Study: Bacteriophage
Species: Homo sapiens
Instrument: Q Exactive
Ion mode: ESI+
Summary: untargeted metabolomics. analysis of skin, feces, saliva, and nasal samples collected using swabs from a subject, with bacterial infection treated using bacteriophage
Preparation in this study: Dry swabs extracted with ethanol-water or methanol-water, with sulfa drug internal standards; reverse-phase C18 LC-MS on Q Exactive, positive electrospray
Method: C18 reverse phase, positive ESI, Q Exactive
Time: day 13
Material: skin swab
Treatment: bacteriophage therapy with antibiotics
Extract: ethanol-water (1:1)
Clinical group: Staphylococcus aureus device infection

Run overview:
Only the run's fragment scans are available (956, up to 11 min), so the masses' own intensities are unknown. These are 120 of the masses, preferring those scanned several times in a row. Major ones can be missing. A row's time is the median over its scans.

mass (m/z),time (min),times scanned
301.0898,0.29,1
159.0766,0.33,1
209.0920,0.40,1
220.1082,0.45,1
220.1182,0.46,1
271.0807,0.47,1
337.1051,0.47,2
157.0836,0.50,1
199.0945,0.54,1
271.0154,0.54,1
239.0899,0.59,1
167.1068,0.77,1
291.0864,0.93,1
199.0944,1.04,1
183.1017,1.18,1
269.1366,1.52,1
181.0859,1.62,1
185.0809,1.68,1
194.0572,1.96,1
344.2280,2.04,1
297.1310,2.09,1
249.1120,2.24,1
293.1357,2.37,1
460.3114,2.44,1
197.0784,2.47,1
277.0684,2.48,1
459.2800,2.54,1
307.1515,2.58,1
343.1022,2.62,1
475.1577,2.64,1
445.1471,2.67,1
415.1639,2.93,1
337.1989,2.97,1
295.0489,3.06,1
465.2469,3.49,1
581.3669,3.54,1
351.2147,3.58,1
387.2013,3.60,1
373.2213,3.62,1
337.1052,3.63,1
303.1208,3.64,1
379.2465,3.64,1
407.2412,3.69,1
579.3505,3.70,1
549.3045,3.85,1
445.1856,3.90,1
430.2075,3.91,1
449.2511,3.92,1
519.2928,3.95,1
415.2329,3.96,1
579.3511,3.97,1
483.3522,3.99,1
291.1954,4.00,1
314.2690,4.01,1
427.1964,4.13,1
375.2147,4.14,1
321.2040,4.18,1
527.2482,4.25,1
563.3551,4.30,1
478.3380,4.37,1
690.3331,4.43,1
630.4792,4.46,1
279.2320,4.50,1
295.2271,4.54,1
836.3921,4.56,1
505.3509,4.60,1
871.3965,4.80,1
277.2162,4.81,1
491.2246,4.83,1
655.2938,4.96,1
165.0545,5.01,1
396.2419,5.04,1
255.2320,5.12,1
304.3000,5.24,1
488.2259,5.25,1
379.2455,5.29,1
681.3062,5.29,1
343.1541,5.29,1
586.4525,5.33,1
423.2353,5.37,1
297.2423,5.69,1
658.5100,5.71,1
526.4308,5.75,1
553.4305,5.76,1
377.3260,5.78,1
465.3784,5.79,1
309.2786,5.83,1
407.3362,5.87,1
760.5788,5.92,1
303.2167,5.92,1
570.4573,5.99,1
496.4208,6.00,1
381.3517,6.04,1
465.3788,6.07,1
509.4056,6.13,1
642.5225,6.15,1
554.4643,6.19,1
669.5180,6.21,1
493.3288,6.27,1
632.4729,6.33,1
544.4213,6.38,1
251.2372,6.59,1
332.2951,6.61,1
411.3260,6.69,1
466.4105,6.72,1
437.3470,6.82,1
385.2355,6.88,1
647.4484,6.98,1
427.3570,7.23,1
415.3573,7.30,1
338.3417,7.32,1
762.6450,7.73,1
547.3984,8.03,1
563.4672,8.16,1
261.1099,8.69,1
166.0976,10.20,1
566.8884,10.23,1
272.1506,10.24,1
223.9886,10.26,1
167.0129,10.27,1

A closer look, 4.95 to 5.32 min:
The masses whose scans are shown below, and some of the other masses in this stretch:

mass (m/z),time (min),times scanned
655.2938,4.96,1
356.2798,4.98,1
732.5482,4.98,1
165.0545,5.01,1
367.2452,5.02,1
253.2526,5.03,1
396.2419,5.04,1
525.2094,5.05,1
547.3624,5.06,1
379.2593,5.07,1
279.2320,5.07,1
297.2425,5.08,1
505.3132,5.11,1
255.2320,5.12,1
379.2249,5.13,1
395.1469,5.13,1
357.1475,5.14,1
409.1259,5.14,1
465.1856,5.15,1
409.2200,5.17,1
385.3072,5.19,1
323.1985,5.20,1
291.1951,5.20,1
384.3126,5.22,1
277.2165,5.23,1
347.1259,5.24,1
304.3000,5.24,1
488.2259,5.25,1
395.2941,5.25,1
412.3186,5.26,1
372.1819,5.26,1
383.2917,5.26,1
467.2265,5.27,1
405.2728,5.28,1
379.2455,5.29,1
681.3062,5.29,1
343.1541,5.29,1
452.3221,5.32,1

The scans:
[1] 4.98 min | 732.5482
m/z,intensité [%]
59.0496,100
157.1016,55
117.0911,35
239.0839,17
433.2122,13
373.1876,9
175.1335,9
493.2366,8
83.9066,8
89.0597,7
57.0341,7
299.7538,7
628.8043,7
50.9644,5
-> [M+NH4]+ of C36H74O13, probably PPG (12), CC(O)COC(C)COC(C)COC(C)COC(C)COC(C)COC(C)COC(C)COC(C)COC(C)COC(C)COC(C)CO. Estimated probability 0.76. Likely class: Organooxygen compounds.
Possible structures for C36H74O13 [M+NH4]+ (probability): PPG (12), CC(O)COC(C)COC(C)COC(C)COC(C)COC(C)COC(C)COC(C)COC(C)COC(C)COC(C)COC(C)CO (0.76); something else (0.24)
Annotated peaks: 175.1335: C9H19O3+; 157.1016: C12H13+; 117.0911: C6H13O2+; 89.0597: C4H9O2+; 59.0496: C3H7O+; 57.0341: C3H5O+

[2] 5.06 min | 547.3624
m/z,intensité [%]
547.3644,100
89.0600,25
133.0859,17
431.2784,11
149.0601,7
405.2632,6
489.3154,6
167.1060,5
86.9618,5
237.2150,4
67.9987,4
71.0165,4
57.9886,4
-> Small ions: 133.0859 C6H13O3+, 89.0600 C4H9O2+.

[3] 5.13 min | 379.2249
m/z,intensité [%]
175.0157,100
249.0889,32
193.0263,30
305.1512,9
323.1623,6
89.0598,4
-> Formula candidates: C18H36O6P+, score 0.66. Top candidate: [M+H]+ of C18H35O6P. If C18H36O6P+: fragment formulas: 323.1623 C14H28O6P+, 305.1512 C14H26O5P+, 249.0889 C10H18O5P+, 193.0263 C6H10O5P+, 175.0157 C6H8O4P+.

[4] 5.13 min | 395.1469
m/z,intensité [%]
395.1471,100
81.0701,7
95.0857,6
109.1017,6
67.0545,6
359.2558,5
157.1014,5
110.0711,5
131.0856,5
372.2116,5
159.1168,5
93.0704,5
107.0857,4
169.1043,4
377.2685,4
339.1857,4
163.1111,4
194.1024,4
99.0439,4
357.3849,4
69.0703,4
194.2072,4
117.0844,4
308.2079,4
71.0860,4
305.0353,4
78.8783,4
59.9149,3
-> Ion C21H24NaO6+, likely [M+Na]+ of C21H24O6; structure open. Estimated probability 0.78.
Annotated peaks: 395.1471: C21H24NaO6+ precursor; 163.1111: C11H15O+; 159.1168: C12H15+; 157.1014: C12H13+; 131.0856: C10H11+; 109.1017: C8H13+; 107.0857: C8H11+; 99.0439: C5H7O2+; 95.0857: C7H11+; 93.0704: C7H9+; 81.0701: C6H9+; 71.0860: C5H11+; 69.0703: C5H9+; 67.0545: C5H7+

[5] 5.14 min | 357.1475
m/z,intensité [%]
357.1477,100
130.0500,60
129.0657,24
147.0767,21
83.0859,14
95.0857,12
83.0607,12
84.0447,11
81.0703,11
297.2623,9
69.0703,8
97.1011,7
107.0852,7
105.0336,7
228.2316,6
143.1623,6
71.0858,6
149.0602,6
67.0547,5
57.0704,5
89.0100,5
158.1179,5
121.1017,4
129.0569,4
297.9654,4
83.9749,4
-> Small ions: 158.1179 C8H16NO2+, 147.0767 C5H11N2O3+, 130.0500 C5H8NO3+, 129.0657 C5H9N2O2+, 121.1017 C9H13+, 107.0852 C8H11+, 97.1011 C7H13+, 95.0857 C7H11+, 84.0447 C4H6NO+, 83.0859 C6H11+, 83.0607 C4H7N2+, 81.0703 C6H9+, 71.0858 C5H11+, 69.0703 C5H9+, 67.0547 C5H7+, 57.0704 C4H9+. Formula candidates: C16H25N2O5S+, score 0.13.

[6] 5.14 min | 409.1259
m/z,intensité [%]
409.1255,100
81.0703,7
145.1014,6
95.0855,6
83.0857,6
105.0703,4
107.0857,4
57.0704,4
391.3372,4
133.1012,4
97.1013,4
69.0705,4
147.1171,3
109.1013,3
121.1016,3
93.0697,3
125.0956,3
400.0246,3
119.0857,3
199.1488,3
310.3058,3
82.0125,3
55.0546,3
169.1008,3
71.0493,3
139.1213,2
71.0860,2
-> Tentative composition C21H22NaO7+. Estimated probability 0.54.
Annotated peaks: 409.1255: C21H22NaO7+ precursor; 199.1488: C15H19+; 169.1008: C13H13+; 147.1171: C11H15+; 145.1014: C11H13+; 133.1012: C10H13+; 125.0956: C8H13O+; 121.1016: C9H13+; 119.0857: C9H11+; 109.1013: C8H13+; 107.0857: C8H11+; 105.0703: C8H9+; 97.1013: C7H13+; 95.0855: C7H11+; 93.0697: C7H9+; 83.0857: C6H11+; 81.0703: C6H9+; 71.0860: C5H11+; 71.0493: C4H7O+; 69.0705: C5H9+; 57.0704: C4H9+; 55.0546: C4H7+

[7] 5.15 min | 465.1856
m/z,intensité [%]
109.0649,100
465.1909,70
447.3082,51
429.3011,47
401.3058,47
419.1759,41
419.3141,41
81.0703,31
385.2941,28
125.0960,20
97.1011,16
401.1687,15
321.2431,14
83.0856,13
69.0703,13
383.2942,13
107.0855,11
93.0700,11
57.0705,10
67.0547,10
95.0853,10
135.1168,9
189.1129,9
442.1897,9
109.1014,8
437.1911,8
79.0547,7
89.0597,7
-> Neutral losses: CH2O2 + H2O to 401.1687. Small ions: 135.1168 C10H15+, 125.0960 C8H13O+, 109.1014 C8H13+, 109.0649 C7H9O+, 107.0855 C8H11+, 97.1011 C7H13+, 95.0853 C7H11+, 93.0700 C7H9+, 89.0597 C4H9O2+, 83.0856 C6H11+, 81.0703 C6H9+, 79.0547 C6H7+, 69.0703 C5H9+, 67.0547 C5H7+, 57.0705 C4H9+.

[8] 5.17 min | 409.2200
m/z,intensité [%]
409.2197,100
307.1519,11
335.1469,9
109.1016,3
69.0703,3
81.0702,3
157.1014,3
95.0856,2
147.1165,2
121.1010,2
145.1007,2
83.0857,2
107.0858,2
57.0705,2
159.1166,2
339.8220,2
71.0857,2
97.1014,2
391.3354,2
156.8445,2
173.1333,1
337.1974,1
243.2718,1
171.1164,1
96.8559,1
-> Ion C20H34NaO7+, likely [M+Na]+ of C20H34O7; structure open. Estimated probability 0.89.
Annotated peaks: 409.2197: C20H34NaO7+ precursor; 335.1469: C16H24NaO6+; 307.1519: C15H24NaO5+; 173.1333: C13H17+; 171.1164: C13H15+; 159.1166: C12H15+; 157.1014: C12H13+; 147.1165: C11H15+; 145.1007: C11H13+; 121.1010: C9H13+; 109.1016: C8H13+; 107.0858: C8H11+; 97.1014: C7H13+; 95.0856: C7H11+; 83.0857: C6H11+; 81.0702: C6H9+; 71.0857: C5H11+; 69.0703: C5H9+; 57.0705: C4H9+

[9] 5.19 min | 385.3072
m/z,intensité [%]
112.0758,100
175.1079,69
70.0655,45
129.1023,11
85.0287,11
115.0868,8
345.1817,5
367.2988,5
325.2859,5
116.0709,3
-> Ion C21H41N2O4+, likely [M+H]+ of C21H40N2O4; structure open. Estimated probability 0.95. Likely class: Carboxylic acids and derivatives.
Possible structures for C21H40N2O4 [M+H]+ (probability): CCCCCCCCCCCCCC(=O)NCCCC(NC(C)=O)C(=O)O (in silico) (0.05); CCCCCCCCCCCCCC(=O)NC(CCCNC(C)=O)C(=O)O (in silico) (0.05); something else (0.90)
Annotated peaks: 325.2859: C19H37N2O2+; 175.1079: C7H15N2O3+; 129.1023: C6H13N2O+; 115.0868: C5H11N2O+; 112.0758: C6H10NO+; 85.0287: C4H5O2+; 70.0655: C4H8N+

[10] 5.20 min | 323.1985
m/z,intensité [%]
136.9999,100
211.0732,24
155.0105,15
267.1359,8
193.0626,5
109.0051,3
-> [M+H]+ of C15H31O5P, probably butyl 3-dibutoxyphosphorylpropanoate, CCCCOC(=O)CCP(=O)(OCCCC)OCCCC. Estimated probability 0.73. Likely class: Organic phosphonic acids and derivatives.
Possible structures for C15H31O5P [M+H]+ (probability): butyl 3-dibutoxyphosphorylpropanoate, CCCCOC(=O)CCP(=O)(OCCCC)OCCCC (0.73); something else (0.27)
Annotated peaks: 267.1359: C11H24O5P+; 211.0732: C7H16O5P+; 193.0626: C7H14O4P+; 155.0105: C3H8O5P+; 136.9999: C3H6O4P+

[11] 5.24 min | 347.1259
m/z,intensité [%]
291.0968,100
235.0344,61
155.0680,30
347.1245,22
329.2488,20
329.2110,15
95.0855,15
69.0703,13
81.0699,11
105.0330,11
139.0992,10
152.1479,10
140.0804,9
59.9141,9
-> Small ions: 95.0855 C7H11+, 81.0699 C6H9+, 69.0703 C5H9+.

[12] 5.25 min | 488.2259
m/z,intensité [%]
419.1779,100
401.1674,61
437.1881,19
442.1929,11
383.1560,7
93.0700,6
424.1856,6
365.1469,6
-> Small ions: 93.0700 C7H9+. Formula candidates: C19H39NO11P+, score 0.15.

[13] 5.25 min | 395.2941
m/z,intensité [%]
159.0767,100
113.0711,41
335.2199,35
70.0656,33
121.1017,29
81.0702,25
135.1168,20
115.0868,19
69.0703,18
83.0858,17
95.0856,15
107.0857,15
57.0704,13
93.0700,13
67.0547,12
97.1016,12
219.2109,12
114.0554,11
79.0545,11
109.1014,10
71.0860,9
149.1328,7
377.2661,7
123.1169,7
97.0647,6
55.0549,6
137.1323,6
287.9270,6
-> Small ions: 159.0767 C6H11N2O3+, 149.1328 C11H17+, 137.1323 C10H17+, 135.1168 C10H15+, 123.1169 C9H15+, 121.1017 C9H13+, 115.0868 C5H11N2O+, 114.0554 C5H8NO2+, 113.0711 C5H9N2O+, 109.1014 C8H13+, 107.0857 C8H11+, 97.1016 C7H13+, 97.0647 C6H9O+, 95.0856 C7H11+, 93.0700 C7H9+, 83.0858 C6H11+, 81.0702 C6H9+, 79.0545 C6H7+, 71.0860 C5H11+, 70.0656 C4H8N+, 69.0703 C5H9+, 67.0547 C5H7+, 57.0704 C4H9+.

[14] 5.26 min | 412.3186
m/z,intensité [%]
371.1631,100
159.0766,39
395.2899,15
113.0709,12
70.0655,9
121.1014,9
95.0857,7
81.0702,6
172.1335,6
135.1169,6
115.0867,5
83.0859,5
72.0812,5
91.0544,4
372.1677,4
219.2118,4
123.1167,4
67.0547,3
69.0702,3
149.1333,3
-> Tentatively the lipid FA 16:1 amide of citrulline (C22H41N3O4, [M+H]+). Much of the strong signal is not assigned to this ion.

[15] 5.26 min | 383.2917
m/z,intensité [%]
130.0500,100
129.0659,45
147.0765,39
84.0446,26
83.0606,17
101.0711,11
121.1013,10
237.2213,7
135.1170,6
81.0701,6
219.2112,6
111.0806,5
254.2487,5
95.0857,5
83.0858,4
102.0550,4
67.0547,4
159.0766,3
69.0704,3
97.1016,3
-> Composition C21H39N2O4+; not identified further. Estimated probability 1.00. Likely class: Carboxylic acids and derivatives.
Annotated peaks: 254.2487: C16H32NO+; 237.2213: C16H29O+; 219.2112: C16H27+; 147.0765: C5H11N2O3+; 135.1170: C10H15+; 130.0500: C5H8NO3+; 129.0659: C5H9N2O2+; 121.1013: C9H13+; 111.0806: C7H11O+; 101.0711: C4H9N2O+; 95.0857: C7H11+; 84.0446: C4H6NO+; 83.0606: C4H7N2+; 81.0701: C6H9+

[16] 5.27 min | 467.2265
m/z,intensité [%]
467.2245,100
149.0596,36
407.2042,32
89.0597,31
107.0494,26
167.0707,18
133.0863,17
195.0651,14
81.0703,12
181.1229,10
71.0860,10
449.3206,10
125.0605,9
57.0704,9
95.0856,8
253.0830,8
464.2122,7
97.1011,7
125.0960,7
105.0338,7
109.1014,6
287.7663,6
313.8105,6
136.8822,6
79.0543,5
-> Small ions: 167.0707 C9H11O3+, 133.0863 C6H13O3+, 125.0960 C8H13O+, 109.1014 C8H13+, 107.0494 C7H7O+, 97.1011 C7H13+, 95.0856 C7H11+, 89.0597 C4H9O2+, 81.0703 C6H9+, 79.0543 C6H7+, 71.0860 C5H11+, 57.0704 C4H9+.

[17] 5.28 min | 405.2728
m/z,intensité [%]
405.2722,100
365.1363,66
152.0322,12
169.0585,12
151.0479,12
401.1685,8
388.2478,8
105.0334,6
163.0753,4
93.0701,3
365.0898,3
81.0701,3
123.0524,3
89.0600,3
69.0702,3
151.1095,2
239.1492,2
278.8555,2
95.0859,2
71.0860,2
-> Composition C21H38N2NaO4+; not identified further.

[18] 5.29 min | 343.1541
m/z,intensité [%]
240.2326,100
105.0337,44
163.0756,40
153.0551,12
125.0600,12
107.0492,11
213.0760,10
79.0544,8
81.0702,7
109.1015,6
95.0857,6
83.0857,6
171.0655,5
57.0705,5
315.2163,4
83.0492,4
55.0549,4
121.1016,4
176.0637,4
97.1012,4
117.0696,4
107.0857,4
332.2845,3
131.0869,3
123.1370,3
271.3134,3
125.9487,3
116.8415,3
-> Tentative composition C20H23O5+. Estimated probability 0.57.
Annotated peaks: 213.0760: C10H13O5+; 171.0655: C8H11O4+; 163.0756: C10H11O2+; 153.0551: C8H9O3+; 125.0600: C7H9O2+; 121.1016: C9H13+; 109.1015: C8H13+; 107.0492: C7H7O+; 105.0337: C7H5O+; 95.0857: C7H11+; 83.0857: C6H11+; 83.0492: C5H7O+; 81.0702: C6H9+; 79.0544: C6H7+; 57.0705: C4H9+; 55.0549: C4H7+

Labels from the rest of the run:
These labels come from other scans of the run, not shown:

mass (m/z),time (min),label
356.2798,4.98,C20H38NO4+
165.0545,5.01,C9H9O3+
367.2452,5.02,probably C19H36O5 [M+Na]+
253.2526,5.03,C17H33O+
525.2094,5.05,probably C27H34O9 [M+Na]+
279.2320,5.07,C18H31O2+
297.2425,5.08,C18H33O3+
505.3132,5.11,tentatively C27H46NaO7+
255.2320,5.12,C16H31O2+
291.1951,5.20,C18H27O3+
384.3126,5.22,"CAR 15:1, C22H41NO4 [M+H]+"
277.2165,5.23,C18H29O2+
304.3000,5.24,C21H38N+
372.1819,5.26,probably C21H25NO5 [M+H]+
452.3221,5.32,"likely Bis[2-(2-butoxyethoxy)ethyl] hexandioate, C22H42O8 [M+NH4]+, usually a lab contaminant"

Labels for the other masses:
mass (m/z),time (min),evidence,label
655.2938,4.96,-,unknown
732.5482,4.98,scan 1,"likely PPG (12), C36H74O13 [M+NH4]+, usually a lab contaminant"
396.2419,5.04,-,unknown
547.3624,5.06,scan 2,unknown
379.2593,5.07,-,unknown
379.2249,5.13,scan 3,unknown
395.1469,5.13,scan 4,probably C21H24O6 [M+Na]+
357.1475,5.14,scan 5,unknown
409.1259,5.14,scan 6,tentatively C21H22NaO7+
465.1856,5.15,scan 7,unknown
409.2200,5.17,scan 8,probably C20H34O7 [M+Na]+
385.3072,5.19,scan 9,probably C21H40N2O4 [M+H]+
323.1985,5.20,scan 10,"likely butyl 3-dibutoxyphosphorylpropanoate, C15H31O5P [M+H]+, usually a lab contaminant"
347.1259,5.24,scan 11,unknown
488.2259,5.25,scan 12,unknown
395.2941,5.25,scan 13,unknown
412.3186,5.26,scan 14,"tentatively FA 16:1 amide of citrulline, C22H41N3O4 [M+H]+ (the spectrum may be mixed)"
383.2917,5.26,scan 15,C21H39N2O4+
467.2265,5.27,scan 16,unknown
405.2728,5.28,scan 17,probably C21H38N2NaO4+
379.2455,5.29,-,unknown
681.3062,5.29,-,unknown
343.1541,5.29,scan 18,tentatively C20H23O5+